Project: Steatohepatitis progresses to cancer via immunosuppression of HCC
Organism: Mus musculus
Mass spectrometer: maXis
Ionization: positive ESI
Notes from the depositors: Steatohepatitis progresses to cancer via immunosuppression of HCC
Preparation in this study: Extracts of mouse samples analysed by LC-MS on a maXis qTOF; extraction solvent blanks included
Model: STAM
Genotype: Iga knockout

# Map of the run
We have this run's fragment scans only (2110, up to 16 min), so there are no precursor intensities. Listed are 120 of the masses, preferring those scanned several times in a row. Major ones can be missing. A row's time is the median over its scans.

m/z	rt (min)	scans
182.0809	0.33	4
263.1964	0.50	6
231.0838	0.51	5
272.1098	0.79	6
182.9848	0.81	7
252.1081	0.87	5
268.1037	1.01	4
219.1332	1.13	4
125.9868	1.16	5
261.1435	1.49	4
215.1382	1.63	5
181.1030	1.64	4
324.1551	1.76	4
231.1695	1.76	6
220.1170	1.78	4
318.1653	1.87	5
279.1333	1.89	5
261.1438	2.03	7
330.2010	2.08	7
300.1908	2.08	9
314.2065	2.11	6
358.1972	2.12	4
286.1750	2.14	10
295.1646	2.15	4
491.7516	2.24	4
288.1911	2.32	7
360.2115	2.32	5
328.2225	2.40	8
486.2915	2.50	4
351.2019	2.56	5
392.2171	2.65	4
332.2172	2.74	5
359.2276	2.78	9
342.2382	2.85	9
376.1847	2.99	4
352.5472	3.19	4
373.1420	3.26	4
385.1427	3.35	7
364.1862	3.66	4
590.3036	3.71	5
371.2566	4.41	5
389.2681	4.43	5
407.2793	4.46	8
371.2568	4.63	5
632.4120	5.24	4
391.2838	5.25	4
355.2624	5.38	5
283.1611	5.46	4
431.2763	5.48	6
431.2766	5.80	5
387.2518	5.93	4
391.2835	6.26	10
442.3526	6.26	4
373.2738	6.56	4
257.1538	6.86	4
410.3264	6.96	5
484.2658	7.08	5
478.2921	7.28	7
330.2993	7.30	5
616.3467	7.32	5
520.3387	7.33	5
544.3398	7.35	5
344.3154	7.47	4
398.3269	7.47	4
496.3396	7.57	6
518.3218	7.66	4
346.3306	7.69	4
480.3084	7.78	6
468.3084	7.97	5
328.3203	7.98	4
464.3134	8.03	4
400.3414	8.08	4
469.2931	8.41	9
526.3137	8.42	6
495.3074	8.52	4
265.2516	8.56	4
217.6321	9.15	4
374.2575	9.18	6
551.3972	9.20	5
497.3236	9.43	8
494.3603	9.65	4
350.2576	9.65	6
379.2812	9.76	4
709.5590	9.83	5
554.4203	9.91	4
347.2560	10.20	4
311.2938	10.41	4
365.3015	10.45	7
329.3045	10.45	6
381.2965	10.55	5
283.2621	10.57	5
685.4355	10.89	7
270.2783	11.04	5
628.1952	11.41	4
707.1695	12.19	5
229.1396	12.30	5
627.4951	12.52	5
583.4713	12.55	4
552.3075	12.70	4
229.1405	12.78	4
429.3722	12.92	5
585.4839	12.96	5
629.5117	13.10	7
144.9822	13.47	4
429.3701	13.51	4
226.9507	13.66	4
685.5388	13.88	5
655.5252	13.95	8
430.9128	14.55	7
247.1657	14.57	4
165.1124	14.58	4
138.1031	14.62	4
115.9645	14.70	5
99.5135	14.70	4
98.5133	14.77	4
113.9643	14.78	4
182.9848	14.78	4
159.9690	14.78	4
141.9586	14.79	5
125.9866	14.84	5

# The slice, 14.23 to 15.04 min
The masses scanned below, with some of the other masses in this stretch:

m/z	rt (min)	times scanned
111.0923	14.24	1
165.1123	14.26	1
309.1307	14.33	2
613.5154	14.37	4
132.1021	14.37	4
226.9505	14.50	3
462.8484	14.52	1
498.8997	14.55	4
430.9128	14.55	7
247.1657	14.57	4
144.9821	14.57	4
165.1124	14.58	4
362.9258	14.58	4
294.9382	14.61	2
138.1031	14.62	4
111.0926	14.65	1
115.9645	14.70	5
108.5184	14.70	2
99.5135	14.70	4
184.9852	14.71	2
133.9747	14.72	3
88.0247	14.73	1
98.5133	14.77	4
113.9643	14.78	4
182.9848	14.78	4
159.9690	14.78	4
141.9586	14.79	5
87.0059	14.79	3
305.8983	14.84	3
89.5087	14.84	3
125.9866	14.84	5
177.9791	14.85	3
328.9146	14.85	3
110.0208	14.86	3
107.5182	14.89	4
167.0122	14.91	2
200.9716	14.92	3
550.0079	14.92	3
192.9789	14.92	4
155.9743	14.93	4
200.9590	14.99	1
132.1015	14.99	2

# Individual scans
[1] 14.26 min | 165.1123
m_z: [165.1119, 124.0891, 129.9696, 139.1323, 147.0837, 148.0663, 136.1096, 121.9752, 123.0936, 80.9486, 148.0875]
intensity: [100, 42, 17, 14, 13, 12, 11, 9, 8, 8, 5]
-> Best ion formula, uncertain: C8H13N4+. This scan alone may not settle the call.

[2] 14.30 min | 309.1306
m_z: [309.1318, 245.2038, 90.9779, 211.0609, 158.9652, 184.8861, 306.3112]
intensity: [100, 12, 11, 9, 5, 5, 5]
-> Best ion formula, uncertain: C14H22NaO6+.

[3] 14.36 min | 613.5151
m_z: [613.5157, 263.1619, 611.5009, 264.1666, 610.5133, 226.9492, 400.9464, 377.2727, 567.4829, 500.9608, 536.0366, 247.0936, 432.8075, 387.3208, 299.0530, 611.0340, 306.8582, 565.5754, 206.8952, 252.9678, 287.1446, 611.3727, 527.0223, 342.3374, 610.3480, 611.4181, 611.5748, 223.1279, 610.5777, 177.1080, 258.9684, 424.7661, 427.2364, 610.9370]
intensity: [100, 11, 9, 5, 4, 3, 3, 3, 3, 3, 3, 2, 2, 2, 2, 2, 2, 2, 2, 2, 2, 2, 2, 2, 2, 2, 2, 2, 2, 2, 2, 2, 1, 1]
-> Best ion formula, uncertain: C40H69O4+. This scan alone may not settle the call.

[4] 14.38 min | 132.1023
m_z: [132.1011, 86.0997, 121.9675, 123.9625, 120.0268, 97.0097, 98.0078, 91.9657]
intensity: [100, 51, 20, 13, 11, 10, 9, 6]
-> Best ion formula, uncertain: C6H14NO2+.

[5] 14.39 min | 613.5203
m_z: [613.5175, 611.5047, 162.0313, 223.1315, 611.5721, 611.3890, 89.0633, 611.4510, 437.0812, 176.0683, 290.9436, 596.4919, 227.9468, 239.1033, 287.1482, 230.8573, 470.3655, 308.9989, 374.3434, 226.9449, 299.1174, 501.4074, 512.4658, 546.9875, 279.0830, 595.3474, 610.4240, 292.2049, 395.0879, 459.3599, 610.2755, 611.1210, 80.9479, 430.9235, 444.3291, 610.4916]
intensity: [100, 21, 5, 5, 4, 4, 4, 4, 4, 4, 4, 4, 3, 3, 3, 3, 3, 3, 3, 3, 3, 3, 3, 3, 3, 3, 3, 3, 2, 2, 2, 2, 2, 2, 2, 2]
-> Best ion formula, uncertain: C40H69O4+. This scan alone may not settle the call.

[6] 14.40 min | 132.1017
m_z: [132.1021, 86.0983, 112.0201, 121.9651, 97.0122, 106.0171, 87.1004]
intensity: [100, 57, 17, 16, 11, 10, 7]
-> The ion is C6H14NO2+. This scan alone may not settle the call.

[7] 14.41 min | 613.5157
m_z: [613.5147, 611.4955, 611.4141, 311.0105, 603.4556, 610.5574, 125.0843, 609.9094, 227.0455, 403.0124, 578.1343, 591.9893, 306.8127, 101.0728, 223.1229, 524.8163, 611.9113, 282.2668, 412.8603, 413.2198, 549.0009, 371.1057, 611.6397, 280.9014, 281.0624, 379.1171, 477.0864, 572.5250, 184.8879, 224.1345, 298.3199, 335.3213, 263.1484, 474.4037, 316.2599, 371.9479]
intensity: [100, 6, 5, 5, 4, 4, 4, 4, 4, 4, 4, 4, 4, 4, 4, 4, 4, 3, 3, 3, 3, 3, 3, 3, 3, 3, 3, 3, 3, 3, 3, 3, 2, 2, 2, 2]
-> Best ion formula, uncertain: C40H69O4+. This scan alone may not settle the call.

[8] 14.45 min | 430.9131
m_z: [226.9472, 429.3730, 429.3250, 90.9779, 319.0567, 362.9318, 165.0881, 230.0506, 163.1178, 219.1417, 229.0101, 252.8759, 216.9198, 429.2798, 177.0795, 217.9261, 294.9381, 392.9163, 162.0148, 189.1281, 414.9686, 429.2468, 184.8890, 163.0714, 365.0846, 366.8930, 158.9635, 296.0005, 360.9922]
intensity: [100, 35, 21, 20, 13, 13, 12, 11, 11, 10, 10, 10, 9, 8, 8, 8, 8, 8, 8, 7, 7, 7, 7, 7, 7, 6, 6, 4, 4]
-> Likely salt cluster ion. This scan alone may not settle the call. Estimated probability 0.61.

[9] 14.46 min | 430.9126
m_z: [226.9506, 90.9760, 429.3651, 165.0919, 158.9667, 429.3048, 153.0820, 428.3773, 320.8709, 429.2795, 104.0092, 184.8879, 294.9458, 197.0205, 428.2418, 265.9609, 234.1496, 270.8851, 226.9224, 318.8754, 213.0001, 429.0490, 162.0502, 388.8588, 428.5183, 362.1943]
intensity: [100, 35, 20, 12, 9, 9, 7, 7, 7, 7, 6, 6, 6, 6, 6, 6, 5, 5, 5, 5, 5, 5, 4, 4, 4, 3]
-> Likely salt cluster ion. This scan alone may not settle the call. Estimated probability 0.61.

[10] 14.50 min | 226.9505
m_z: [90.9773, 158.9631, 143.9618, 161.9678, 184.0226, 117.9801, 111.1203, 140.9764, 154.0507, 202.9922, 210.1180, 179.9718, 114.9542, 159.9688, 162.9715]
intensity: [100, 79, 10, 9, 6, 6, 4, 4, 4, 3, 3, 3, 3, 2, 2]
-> Likely salt cluster ion. Estimated probability 0.80.

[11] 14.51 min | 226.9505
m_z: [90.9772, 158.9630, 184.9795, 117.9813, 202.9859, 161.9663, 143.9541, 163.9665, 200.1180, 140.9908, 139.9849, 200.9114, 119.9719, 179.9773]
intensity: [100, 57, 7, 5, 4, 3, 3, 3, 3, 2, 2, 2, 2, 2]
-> Likely salt cluster ion. Estimated probability 0.80.

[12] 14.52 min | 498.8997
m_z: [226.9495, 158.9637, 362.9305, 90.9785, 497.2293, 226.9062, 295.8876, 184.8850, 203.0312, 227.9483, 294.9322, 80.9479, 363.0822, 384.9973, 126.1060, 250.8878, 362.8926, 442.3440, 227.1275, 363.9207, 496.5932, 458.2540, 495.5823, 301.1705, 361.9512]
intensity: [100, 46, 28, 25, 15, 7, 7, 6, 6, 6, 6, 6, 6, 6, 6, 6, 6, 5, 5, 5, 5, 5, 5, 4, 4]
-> Likely salt cluster ion. Estimated probability 0.80.

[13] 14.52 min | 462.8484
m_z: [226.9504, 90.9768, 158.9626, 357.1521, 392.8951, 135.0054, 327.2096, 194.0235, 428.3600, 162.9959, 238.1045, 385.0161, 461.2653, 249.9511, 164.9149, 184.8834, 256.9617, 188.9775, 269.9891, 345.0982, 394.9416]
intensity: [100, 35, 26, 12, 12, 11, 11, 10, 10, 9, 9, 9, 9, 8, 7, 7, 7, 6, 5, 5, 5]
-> Probably not a sample metabolite as such: salt cluster ion, C4H8O10Cl2Na6K+. This scan alone may not settle the call. Estimated probability 0.83.

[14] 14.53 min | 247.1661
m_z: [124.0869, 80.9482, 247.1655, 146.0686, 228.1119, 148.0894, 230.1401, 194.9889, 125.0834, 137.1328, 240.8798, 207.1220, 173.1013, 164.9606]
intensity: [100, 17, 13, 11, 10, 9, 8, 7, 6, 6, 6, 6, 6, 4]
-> Best ion formula, uncertain: C12H19N6+. This scan alone may not settle the call. Estimated probability 0.86.
Annotated peaks: 247.1655 = precursor | 230.1401 = C12H16N5+ (NH3 lost) | 124.0869 = C6H10N3+

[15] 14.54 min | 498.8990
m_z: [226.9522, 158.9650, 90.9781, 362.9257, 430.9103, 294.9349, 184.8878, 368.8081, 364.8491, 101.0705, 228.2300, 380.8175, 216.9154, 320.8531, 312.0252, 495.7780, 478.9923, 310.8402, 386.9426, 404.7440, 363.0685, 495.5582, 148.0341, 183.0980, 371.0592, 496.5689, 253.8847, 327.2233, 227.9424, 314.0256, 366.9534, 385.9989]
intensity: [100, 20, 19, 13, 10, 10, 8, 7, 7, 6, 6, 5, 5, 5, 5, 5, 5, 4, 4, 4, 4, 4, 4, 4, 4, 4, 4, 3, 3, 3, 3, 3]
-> Likely salt cluster ion. Estimated probability 0.80.

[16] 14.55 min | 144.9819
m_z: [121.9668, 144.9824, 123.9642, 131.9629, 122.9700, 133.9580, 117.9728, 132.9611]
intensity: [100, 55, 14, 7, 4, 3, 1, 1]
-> Likely inorganic or metal-containing ion. Estimated probability 0.80.

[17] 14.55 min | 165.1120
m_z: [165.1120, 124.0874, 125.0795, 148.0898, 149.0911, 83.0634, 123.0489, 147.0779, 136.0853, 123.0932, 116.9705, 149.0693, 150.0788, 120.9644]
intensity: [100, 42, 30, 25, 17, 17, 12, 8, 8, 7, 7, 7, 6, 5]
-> Best ion formula, uncertain: C8H13N4+. This scan alone may not settle the call.

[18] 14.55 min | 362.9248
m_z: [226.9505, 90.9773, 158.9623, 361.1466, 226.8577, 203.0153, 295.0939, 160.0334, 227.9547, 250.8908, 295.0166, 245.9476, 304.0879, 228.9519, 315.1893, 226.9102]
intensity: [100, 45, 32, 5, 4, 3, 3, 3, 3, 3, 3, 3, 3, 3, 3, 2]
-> Likely salt cluster ion. Estimated probability 0.80.

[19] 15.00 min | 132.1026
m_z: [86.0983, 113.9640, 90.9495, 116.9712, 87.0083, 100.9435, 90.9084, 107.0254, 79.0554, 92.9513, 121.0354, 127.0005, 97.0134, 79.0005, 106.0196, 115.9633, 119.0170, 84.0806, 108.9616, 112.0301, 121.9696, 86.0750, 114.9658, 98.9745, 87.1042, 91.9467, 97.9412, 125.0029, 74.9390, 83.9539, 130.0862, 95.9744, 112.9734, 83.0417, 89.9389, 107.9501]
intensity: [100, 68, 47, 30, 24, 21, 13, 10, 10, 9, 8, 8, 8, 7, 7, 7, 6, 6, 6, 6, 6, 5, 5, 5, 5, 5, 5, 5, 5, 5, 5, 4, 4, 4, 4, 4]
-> The ion is C6H14NO2+. This scan alone may not settle the call. Much of the strong signal is not assigned to this ion.

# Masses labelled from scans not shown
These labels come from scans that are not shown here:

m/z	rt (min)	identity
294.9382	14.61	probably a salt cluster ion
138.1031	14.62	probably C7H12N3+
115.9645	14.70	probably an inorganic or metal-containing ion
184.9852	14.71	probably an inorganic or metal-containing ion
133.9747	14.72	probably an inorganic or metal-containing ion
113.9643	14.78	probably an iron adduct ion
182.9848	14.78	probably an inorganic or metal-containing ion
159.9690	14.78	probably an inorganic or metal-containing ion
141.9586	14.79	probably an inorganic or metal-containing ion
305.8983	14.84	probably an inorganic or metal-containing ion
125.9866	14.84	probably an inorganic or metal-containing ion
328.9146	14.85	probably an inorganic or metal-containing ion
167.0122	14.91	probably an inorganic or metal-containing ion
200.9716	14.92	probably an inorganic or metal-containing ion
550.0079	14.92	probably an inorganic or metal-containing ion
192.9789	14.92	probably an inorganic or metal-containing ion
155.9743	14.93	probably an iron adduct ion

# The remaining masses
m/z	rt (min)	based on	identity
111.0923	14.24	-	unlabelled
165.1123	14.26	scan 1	tentatively C8H13N4+
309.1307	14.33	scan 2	tentatively C14H22NaO6+
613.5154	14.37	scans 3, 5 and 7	tentatively C40H69O4+
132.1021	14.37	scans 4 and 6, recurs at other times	tentatively C6H14NO2+ (perhaps background, or a peak's tail)
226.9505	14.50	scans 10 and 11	probably a salt cluster ion
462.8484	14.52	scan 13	probably a salt cluster ion
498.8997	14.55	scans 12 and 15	probably a salt cluster ion
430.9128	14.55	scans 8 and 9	probably a salt cluster ion
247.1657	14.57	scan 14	tentatively C12H19N6+
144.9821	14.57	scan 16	probably an inorganic or metal-containing ion
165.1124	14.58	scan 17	tentatively C8H13N4+
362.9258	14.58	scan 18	probably a salt cluster ion
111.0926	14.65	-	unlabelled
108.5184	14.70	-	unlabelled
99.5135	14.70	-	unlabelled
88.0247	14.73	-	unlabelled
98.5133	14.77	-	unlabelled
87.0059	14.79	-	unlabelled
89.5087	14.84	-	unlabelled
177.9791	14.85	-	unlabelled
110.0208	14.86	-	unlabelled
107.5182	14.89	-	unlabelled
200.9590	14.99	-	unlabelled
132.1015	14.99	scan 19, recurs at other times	probably C6H14NO2+ (the spectrum may be mixed) (perhaps background, or a peak's tail)